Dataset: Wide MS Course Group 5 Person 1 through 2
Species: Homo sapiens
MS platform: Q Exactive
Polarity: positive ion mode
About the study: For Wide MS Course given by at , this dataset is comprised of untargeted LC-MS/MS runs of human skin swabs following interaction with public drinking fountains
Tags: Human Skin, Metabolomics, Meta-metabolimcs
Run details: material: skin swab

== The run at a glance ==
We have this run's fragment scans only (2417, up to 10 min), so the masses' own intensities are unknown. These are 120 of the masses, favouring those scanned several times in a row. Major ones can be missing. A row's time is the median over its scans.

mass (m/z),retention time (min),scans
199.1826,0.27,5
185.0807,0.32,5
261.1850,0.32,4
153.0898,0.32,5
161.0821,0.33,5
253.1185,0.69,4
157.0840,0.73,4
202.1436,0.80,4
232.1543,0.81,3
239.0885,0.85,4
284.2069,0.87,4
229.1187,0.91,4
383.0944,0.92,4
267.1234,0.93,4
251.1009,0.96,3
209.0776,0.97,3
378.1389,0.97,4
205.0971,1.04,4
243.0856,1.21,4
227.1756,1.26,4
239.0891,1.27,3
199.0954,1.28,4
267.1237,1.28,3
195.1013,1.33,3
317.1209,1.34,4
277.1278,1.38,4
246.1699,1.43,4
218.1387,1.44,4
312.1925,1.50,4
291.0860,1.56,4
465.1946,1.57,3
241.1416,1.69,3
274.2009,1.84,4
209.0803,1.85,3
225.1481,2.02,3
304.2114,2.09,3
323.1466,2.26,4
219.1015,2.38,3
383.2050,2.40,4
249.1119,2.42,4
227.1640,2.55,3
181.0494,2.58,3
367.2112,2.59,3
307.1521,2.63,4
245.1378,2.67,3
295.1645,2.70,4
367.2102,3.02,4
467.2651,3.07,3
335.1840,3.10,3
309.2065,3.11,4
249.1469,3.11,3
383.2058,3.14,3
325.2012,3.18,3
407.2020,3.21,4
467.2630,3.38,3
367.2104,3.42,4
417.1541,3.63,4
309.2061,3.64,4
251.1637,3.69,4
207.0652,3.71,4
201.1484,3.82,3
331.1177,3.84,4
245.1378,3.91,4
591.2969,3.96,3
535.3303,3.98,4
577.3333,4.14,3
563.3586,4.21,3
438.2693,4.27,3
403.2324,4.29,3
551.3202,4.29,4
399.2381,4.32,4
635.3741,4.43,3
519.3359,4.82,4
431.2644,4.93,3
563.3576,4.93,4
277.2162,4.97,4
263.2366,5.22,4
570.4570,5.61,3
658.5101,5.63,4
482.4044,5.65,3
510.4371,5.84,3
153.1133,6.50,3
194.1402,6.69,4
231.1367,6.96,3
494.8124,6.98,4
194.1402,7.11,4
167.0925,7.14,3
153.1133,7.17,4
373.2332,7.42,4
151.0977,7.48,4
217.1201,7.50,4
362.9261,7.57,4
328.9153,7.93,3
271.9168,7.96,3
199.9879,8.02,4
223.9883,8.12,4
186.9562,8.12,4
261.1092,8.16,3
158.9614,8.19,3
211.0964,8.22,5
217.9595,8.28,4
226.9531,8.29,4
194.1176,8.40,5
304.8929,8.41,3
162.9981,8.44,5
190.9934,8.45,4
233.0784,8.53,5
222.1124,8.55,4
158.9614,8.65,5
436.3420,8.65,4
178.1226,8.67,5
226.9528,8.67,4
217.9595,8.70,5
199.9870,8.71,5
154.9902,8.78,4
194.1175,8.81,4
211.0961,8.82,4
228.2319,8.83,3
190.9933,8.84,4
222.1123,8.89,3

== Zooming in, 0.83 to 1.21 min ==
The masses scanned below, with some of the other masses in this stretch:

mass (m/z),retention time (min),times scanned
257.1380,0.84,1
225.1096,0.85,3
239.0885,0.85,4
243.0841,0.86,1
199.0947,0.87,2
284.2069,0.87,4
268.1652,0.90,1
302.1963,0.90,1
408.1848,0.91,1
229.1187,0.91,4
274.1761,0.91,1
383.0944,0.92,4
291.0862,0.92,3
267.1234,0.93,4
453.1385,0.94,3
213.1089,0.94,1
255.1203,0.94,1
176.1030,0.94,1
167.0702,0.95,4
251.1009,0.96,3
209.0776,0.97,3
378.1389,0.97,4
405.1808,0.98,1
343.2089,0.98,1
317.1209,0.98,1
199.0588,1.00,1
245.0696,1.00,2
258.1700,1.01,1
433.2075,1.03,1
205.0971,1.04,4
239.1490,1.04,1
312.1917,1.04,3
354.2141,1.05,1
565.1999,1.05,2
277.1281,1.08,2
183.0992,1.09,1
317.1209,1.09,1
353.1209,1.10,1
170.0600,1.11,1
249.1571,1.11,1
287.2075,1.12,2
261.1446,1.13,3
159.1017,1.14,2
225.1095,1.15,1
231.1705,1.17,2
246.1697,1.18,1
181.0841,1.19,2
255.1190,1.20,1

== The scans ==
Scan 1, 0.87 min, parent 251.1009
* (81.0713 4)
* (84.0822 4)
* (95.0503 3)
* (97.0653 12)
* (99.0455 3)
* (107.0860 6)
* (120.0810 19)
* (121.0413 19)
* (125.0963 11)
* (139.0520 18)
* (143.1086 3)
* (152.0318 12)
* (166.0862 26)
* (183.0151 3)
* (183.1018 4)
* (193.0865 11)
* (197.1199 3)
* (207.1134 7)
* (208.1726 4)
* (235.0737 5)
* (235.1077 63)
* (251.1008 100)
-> Small ions: 120.0810 C8H10N+, 97.0653 C6H9O+. Often a marker: 120.0810 (phenylalanine immonium); isomers are possible. No formula scored well. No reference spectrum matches.

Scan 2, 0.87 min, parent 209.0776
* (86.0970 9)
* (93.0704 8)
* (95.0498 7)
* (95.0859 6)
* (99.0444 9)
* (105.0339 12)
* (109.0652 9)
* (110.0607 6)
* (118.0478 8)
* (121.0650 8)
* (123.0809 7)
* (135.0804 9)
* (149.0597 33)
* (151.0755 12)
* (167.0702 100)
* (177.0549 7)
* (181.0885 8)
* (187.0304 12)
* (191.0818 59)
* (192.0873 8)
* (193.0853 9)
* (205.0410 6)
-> Small ions: 109.0652 C7H9O+, 99.0444 C5H7O2+, 95.0859 C7H11+, 95.0498 C6H7O+, 93.0704 C7H9+. No formula scored well. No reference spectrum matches.

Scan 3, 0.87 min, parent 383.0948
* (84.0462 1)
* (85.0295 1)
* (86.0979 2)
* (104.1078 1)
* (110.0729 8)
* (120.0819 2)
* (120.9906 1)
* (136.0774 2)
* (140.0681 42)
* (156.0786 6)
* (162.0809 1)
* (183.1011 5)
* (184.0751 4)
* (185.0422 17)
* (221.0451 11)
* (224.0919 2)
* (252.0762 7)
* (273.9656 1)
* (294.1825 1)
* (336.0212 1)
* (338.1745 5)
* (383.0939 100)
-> Composition C15H20NaO10+; not identified further. Estimated probability 0.96.
Assigned peaks: 383.0939 = C15H20NaO10+ (precursor); 221.0451 = C11H9O5+; 185.0422 = C6H10NaO5+; 183.1011 = C10H15O3+

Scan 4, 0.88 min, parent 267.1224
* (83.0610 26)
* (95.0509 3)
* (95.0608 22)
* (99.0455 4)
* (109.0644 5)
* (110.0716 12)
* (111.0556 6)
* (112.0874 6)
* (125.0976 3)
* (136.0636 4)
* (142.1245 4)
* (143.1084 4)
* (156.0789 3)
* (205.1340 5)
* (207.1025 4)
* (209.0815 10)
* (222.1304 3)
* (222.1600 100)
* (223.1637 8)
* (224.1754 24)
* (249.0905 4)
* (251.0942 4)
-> Small ions: 111.0556 C5H7N2O+, 95.0608 C5H7N2+, 83.0610 C4H7N2+. No formula scored well. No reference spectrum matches.

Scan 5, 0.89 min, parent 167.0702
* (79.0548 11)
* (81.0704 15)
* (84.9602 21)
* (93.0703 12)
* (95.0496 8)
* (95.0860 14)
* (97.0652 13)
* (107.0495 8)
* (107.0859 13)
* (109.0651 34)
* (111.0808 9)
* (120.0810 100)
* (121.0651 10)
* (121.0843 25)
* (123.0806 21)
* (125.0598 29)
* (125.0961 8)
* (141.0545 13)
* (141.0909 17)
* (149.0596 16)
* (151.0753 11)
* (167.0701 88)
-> Mass differences fit H2O to 149.0596, C2H2O to 125.0598, C2H2O3 to 93.0703, C3H2O3 to 81.0704. Small ions: 121.0651 C8H9O+, 111.0808 C7H11O+, 109.0651 C7H9O+, 107.0859 C8H11+, 107.0495 C7H7O+, 97.0652 C6H9O+, 95.0860 C7H11+, 95.0496 C6H7O+, 93.0703 C7H9+, 81.0704 C6H9+, 79.0548 C6H7+. No formula scored well. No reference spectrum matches.

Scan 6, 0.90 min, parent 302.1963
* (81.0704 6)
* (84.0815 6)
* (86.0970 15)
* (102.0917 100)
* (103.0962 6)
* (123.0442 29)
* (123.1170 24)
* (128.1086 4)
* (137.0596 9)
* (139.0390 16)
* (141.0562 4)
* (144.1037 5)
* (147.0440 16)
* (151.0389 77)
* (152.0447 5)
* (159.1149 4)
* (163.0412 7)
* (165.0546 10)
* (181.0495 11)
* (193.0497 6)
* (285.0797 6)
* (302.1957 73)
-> Tentatively CC1(C)CC(OC(=O)CCC(=O)O)CC(C)(C)N1CCO (C15H27NO5, [M+H]+). Estimated probability 0.69.
Assigned peaks: 302.1957 = C15H28NO5+ (precursor); 165.0546 = C9H9O3+; 151.0389 = C8H7O3+; 147.0440 = C9H7O2+; 139.0390 = C7H7O3+; 137.0596 = C8H9O2+; 123.1170 = C9H15+; 123.0442 = C7H7O2+; 102.0917 = C5H12NO+; 86.0970 = C5H12N+; 84.0815 = C5H10N+; 81.0704 = C6H9+
Candidates for C15H27NO5 [M+H]+, with the chance of each: CC1(C)CC(OC(=O)CCC(=O)O)CC(C)(C)N1CCO 0.69; other 0.31

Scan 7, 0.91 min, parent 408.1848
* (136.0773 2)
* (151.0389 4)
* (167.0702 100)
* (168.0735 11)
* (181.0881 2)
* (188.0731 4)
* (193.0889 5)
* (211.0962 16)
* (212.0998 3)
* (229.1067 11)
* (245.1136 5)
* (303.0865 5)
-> [M+NH4]+ of C17H26O10; a weak lead is COc1cc(CC(O)CO)cc(OC)c1OC1OC(CO)C(O)C(O)C1O or something close to it. Estimated probability 0.53.
Assigned peaks: 229.1067 = C11H17O5+; 211.0962 = C11H15O4+; 167.0702 = C9H11O3+

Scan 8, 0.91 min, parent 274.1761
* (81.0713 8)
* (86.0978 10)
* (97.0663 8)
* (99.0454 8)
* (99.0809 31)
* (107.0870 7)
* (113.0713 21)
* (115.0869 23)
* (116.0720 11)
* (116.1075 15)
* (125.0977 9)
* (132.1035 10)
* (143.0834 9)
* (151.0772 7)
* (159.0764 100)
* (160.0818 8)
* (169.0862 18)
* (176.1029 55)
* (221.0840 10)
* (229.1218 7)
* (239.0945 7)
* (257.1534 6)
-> C12H24N3O4+; most likely C12H23N3O4 as [M+H]+. No structure assigned. Estimated probability 0.90. Likely class: Carboxylic acids and derivatives.
Assigned peaks: 176.1029 = C6H14N3O3+; 169.0862 = C9H13O3+; 159.0764 = C6H11N2O3+; 116.1075 = C6H14NO+; 115.0869 = C5H11N2O+; 113.0713 = C5H9N2O+; 99.0809 = C6H11O+

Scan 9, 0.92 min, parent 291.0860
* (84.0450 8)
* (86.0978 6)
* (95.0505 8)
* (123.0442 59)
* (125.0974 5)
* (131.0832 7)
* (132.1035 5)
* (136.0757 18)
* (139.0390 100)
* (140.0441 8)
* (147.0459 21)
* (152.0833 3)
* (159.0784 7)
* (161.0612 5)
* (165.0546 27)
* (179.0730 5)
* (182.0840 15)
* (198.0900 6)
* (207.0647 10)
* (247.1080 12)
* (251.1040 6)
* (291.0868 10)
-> Tentatively epicatechin, Oc1cc(O)c2c(c1)OC(c1ccc(O)c(O)c1)C(O)C2 (C15H14O6, [M+H]+). A better scan would help confirm this. Estimated probability 0.57.
Assigned peaks: 291.0868 = C15H15O6+ (precursor); 207.0647 = C11H11O4+; 165.0546 = C9H9O3+; 139.0390 = C7H7O3+; 123.0442 = C7H7O2+
Candidates for C15H14O6 [M+H]+, with the chance of each: epicatechin, Oc1cc(O)c2c(c1)OC(c1ccc(O)c(O)c1)C(O)C2 0.57; Oc1cc(O)c(CC2OC2c2ccc(O)c(O)c2)c(O)c1 0.03; 2-(2,3-dihydroxyphenyl)-3,4-dihydro-2H-chromene-3,5,7-triol, Oc1cc(O)c2c(c1)OC(c1cccc(O)c1O)C(O)C2 0.03; other 0.37

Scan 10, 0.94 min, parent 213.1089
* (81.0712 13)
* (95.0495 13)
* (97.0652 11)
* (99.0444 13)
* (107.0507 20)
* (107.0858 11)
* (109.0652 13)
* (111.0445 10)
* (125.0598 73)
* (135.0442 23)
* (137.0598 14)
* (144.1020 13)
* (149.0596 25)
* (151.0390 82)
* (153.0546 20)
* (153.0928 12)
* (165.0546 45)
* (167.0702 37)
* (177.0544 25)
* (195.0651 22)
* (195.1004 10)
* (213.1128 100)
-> No formula scored well. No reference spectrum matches.

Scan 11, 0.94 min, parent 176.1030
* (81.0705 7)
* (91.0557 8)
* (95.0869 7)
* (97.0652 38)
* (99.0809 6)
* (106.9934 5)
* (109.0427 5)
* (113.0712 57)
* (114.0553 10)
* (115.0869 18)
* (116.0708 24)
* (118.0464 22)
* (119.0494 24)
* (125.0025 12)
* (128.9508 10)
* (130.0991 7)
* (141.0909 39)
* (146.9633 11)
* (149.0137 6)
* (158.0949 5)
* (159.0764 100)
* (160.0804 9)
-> Tentatively Citrulline, NC(=O)NCCCC(N)C(=O)O (C6H13N3O3, [M+H]+). Estimated probability 0.58. Likely class: Carboxylic acids and derivatives.
Assigned peaks: 159.0764 = C6H11N2O3+; 116.0708 = C5H10NO2+; 115.0869 = C5H11N2O+; 114.0553 = C5H8NO2+; 113.0712 = C5H9N2O+
Candidates for C6H13N3O3 [M+H]+, with the chance of each: Citrulline, NC(=O)NCCCC(N)C(=O)O 0.58; other 0.42

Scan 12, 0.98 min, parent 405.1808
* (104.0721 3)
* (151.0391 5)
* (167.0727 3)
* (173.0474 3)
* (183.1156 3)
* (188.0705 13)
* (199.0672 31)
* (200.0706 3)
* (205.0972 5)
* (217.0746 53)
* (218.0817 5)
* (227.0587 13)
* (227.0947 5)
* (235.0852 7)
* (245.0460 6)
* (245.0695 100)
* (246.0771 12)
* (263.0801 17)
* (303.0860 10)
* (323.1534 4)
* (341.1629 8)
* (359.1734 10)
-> Formula candidates: C16H29N4O6S+, score 0.10. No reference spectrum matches.

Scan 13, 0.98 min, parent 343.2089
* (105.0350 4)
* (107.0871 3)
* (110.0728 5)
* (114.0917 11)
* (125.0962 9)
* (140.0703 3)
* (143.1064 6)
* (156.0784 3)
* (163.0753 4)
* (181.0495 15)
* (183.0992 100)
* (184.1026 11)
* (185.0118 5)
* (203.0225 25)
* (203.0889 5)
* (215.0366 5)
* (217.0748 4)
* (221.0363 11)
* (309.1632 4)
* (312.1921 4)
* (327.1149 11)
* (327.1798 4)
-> Ion formula probably C16H32NaO6+. Estimated probability 0.85.
Assigned peaks: 203.0889 = C7H16NaO5+; 183.0992 = C8H16NaO3+; 163.0753 = C10H11O2+; 143.1064 = C8H15O2+

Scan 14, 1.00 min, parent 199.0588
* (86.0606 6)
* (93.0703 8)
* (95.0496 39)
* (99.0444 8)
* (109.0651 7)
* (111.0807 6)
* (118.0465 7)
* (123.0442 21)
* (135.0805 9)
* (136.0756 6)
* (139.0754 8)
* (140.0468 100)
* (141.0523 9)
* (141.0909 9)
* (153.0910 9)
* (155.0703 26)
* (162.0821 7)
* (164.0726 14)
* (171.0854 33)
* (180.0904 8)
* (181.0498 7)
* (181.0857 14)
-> [M+H]+ of C9H10O5; a weak lead is Syringic acid, COc1cc(C(=O)O)cc(OC)c1O or something close to it. Estimated probability 0.53. Likely class: Benzene and substituted derivatives.
Assigned peaks: 181.0498 = C9H9O4+; 155.0703 = C8H11O3+; 140.0468 = C7H8O3+•; 123.0442 = C7H7O2+; 111.0807 = C7H11O+; 109.0651 = C7H9O+; 99.0444 = C5H7O2+; 95.0496 = C6H7O+; 93.0703 = C7H9+
Candidates for C9H10O5 [M+H]+, with the chance of each: Syringic acid, COc1cc(C(=O)O)cc(OC)c1O 0.23; 3-Hydroxy-4,5-dimethoxybenzoic acid, COc1cc(C(=O)O)cc(O)c1OC 0.16; other 0.61

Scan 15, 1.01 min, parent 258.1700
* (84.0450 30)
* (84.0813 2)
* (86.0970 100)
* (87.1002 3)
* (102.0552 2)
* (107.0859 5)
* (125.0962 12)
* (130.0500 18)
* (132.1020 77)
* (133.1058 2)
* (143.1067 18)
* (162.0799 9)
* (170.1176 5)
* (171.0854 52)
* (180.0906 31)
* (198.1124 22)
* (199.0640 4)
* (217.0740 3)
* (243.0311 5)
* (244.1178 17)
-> Ion formula probably C13H24NO4+. This spectrum alone may not be enough to confirm it. Estimated probability 0.64.
Assigned peaks: 198.1124 = C10H16NO3+; 170.1176 = C9H16NO2+; 143.1067 = C8H15O2+; 132.1020 = C6H14NO2+; 130.0500 = C5H8NO3+; 107.0859 = C8H11+; 86.0970 = C5H12N+; 84.0450 = C4H6NO+

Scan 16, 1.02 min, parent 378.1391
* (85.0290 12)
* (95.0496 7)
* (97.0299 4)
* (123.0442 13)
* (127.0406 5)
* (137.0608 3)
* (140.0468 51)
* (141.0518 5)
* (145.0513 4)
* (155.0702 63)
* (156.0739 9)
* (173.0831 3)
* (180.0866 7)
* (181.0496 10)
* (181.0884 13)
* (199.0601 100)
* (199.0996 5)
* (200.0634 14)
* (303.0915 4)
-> [M+NH4]+ of C15H20O10: Glucosyringic acid, COc1cc(C(=O)O)cc(OC)c1OC1OC(CO)C(O)C(O)C1O, or an isomer much like it. Estimated probability 0.94. Likely class: Tannins.
Assigned peaks: 199.0601 = C9H11O5+; 181.0884 = C13H11N+•; 181.0496 = C9H9O4+; 180.0866 = C6H14NO5+; 155.0702 = C8H11O3+; 140.0468 = C7H8O3+•; 123.0442 = C7H7O2+; 95.0496 = C6H7O+; 85.0290 = C4H5O2+
Candidates for C15H20O10 [M+NH4]+, with the chance of each: Glucosyringic acid, COc1cc(C(=O)O)cc(OC)c1OC1OC(CO)C(O)C(O)C1O 0.40; Benzoic acid + 1O, 2MeO, O-Hex, COc1cc(C(=O)OC2OC(CO)C(O)C(O)C2O)cc(OC)c1O 0.12; other 0.48

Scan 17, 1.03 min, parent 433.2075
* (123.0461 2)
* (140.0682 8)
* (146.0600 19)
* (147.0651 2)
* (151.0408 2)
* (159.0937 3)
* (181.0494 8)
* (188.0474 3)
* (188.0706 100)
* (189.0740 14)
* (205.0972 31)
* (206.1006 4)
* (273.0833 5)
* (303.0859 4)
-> C21H29N4O6+; most likely C21H28N4O6 as [M+H]+. No structure assigned. Estimated probability 0.97.
Assigned peaks: 273.0833 = C9H13N4O6+; 205.0972 = C11H13N2O2+; 188.0706 = C11H10NO2+; 181.0494 = C9H9O4+; 146.0600 = C9H8NO+

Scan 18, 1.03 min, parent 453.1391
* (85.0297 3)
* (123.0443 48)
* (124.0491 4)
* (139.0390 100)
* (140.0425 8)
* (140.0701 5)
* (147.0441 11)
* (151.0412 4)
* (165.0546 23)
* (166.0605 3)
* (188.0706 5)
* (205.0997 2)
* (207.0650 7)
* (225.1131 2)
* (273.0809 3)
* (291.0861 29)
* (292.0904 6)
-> [M+H]+ of C21H24O11; a weak lead is Catechin 7-O-glucopyranoside, OCC1OC(Oc2cc(O)c3c(c2)OC(c2ccc(O)c(O)c2)C(O)C3)C(O)C(O)C1O or something close to it. Estimated probability 0.50. Likely class: Flavonoids.
Assigned peaks: 291.0861 = C15H15O6+; 207.0650 = C11H11O4+; 165.0546 = C9H9O3+; 147.0441 = C9H7O2+; 139.0390 = C7H7O3+; 123.0443 = C7H7O2+

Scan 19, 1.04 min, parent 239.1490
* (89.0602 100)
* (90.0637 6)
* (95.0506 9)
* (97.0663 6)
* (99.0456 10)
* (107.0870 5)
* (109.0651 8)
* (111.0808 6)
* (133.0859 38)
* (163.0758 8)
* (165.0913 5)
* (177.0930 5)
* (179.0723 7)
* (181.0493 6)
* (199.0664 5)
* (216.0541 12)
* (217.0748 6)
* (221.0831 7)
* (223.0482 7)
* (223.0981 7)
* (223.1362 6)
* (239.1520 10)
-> [M+H]+ of C10H22O6; a weak lead is pentaethylene glycol, OCCOCCOCCOCCOCCO or something close to it. A better scan would help confirm this. Estimated probability 0.54.
Assigned peaks: 239.1520 = C10H23O6+ (precursor); 133.0859 = C6H13O3+; 111.0808 = C7H11O+; 109.0651 = C7H9O+; 89.0602 = C4H9O2+
Candidates for C10H22O6 [M+H]+, with the chance of each: pentaethylene glycol, OCCOCCOCCOCCOCCO 0.39; other 0.61

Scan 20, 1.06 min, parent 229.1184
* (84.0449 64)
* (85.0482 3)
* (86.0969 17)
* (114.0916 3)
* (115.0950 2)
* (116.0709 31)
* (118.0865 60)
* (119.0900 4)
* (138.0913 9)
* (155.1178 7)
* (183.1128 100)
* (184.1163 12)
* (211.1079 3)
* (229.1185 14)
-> Pyroglutamylvaline, C10H16N2O4, [M+H]+, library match (level 2). SMILES CC(C)C(NC(=O)C1CCC(=O)N1)C(=O)O. Compound class: Organic acids and derivatives > Carboxylic acids and derivatives.
Assigned peaks: 229.1185 = C10H17N2O4+ (precursor); 211.1079 = C10H15N2O3+; 183.1128 = C9H15N2O2+; 155.1178 = C8H15N2O+; 138.0913 = C8H12NO+; 118.0865 = C5H12NO2+; 116.0709 = C5H10NO2+; 86.0969 = C5H12N+; 84.0449 = C4H6NO+

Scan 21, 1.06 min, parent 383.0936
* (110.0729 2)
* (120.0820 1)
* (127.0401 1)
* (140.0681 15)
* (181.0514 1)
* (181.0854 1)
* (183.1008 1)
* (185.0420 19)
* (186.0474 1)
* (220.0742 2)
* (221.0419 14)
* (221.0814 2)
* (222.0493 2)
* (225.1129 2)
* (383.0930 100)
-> Elutes with scan 16, and the two masses fit one molecule, C15H20O10, as [M+NH4]+ there and [M+Na]+ here. That would make the ion C15H20NaO10+.
Assigned peaks: 383.0930 = C15H20NaO10+ (precursor); 225.1129 = C12H17O4+; 221.0814 = C12H13O4+; 221.0419 = C9H10NaO5+; 185.0420 = C6H10NaO5+
Candidates for C15H20O10 [M+Na]+, with the chance of each: Benzoic acid + 1O, 2MeO, O-Hex, COc1cc(C(=O)OC2OC(CO)C(O)C(O)C2O)cc(OC)c1O 0.10; Glucosyringic acid, COc1cc(C(=O)O)cc(OC)c1OC1OC(CO)C(O)C(O)C1O 0.08; other 0.82

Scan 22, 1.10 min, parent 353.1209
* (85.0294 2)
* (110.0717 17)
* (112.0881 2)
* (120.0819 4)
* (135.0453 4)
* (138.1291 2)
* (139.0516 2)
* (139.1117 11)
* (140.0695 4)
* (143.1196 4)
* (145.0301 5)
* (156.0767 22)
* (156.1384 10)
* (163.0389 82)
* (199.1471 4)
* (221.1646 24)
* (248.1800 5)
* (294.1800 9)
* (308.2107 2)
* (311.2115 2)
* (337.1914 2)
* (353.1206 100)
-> [M+Na]+ of C15H22O8; a weak lead is COc1cc(CCO)ccc1OC1OC(CO)C(O)C(O)C1O or something close to it. Another ion of the same compound would help confirm this. Estimated probability 0.60.
Assigned peaks: 353.1206 = C15H22NaO8+ (precursor); 163.0389 = C9H7O3+; 139.1117 = C9H15O+

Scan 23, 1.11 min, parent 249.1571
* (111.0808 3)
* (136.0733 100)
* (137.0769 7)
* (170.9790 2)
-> Composition C12H22N2NaO2+; not identified further. Estimated probability 0.99.
Assigned peaks: 136.0733 = C6H11NNaO+

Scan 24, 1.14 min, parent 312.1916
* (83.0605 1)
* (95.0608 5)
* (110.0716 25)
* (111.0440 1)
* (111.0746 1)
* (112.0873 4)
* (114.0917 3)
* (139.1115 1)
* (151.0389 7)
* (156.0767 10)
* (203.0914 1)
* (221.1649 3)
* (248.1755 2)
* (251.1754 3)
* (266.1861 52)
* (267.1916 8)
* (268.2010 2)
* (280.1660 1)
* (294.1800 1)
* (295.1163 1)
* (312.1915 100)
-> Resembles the [M+H]+ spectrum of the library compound (CCCCCC(C)NC(Cc1cnc[nH]1)C(=O)O, m/z 254.1863); the precursor differs by +C2H2O2. So [M+H]+ of C15H25N3O4. Treat the relationship as a lead only.
Assigned peaks: 312.1915 = C15H26N3O4+ (precursor); 294.1800 = C15H24N3O3+; 268.2010 = C14H26N3O2+; 266.1861 = C14H24N3O2+; 156.0767 = C6H10N3O2+; 112.0873 = C5H10N3+; 110.0716 = C5H8N3+; 95.0608 = C5H7N2+; 83.0605 = C4H7N2+

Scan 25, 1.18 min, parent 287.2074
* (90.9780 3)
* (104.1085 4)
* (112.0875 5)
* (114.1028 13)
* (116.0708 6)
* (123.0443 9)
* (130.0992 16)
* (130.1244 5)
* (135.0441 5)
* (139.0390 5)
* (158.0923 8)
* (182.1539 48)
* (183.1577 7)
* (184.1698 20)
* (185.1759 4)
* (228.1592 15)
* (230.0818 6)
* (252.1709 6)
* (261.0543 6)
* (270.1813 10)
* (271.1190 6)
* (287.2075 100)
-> Ion formula probably C13H27N4O3+. Estimated probability 0.57.
Assigned peaks: 287.2075 = C13H27N4O3+ (precursor); 270.1813 = C13H24N3O3+; 252.1709 = C13H22N3O2+; 228.1592 = C12H22NO3+; 184.1698 = C11H22NO+; 182.1539 = C11H20NO+; 158.0923 = C6H12N3O2+; 139.0390 = C7H7O3+; 135.0441 = C8H7O2+; 123.0443 = C7H7O2+; 116.0708 = C5H10NO2+; 114.1028 = C5H12N3+; 112.0875 = C5H10N3+

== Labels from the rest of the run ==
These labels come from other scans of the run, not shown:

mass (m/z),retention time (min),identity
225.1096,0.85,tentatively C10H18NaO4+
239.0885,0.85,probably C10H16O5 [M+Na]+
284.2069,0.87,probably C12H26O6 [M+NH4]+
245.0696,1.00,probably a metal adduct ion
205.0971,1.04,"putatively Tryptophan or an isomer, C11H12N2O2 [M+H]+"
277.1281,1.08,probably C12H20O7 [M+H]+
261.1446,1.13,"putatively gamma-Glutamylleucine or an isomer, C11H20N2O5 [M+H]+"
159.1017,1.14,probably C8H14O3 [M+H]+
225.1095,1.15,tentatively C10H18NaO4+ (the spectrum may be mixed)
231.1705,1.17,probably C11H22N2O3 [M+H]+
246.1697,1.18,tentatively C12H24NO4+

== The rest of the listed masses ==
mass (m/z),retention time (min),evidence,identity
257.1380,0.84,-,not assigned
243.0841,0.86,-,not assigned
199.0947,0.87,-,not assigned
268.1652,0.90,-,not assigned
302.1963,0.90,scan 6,"tentatively CC1(C)CC(OC(=O)CCC(=O)O)CC(C)(C)N1CCO, C15H27NO5 [M+H]+, usually a lab contaminant"
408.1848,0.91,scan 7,"tentatively COc1cc(CC(O)CO)cc(OC)c1OC1OC(CO)C(O)C(O)C1O or an isomer, C17H26O10 [M+NH4]+"
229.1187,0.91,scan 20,"putatively Pyroglutamylvaline, C10H16N2O4 [M+H]+"
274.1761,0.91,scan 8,probably C12H23N3O4 [M+H]+
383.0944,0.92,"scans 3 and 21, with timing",probably [M+Na]+ of the molecule that gives 378.1389 (Glucosyringic acid or an isomer)
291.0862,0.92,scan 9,"tentatively epicatechin, C15H14O6 [M+H]+"
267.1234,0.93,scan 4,not assigned
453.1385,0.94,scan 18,"tentatively Catechin 7-O-glucopyranoside or an isomer, C21H24O11 [M+H]+"
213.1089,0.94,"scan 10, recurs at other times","not assigned (perhaps background, or a peak's tail)"
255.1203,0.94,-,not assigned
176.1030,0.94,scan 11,"tentatively Citrulline, C6H13N3O3 [M+H]+"
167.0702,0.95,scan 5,not assigned
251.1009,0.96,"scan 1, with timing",probably [M+Na]+ of the molecule that gives 229.1187 (putatively Pyroglutamylvaline)
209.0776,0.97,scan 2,not assigned
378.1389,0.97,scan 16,"Glucosyringic acid or an isomer, C15H20O10 [M+NH4]+"
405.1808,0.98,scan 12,not assigned
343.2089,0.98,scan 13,tentatively C16H32NaO6+
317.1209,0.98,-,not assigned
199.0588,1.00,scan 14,"tentatively Syringic acid or an isomer, C9H10O5 [M+H]+"
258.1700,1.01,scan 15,tentatively C13H24NO4+
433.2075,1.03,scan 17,probably C21H28N4O6 [M+H]+
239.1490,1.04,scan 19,"tentatively pentaethylene glycol or an isomer, C10H22O6 [M+H]+, usually a lab contaminant"
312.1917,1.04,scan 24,probably C15H25N3O4 [M+H]+
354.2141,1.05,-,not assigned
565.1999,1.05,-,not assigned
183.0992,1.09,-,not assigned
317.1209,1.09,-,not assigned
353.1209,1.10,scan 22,"tentatively COc1cc(CCO)ccc1OC1OC(CO)C(O)C(O)C1O or an isomer, C15H22O8 [M+Na]+"
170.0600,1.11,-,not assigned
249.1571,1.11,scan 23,C12H22N2NaO2+
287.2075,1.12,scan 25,tentatively C13H27N4O3+
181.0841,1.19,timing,probably [M+Na]+ of the molecule that gives 159.1017 (C8H14O3)
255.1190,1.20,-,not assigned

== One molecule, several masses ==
- At 0.91 min, 2 masses probably come from one molecule, putatively Pyroglutamylvaline (C10H16N2O4): 229.1187 [M+H]+ and 251.1009 [M+Na]+.
- At 0.97 min, 2 masses probably come from one molecule, Glucosyringic acid or an isomer (C15H20O10): 378.1389 [M+NH4]+ and 383.0944 [M+Na]+.
- At 1.14 min, 2 masses probably come from one molecule, C8H14O3: 159.1017 [M+H]+ and 181.0841 [M+Na]+.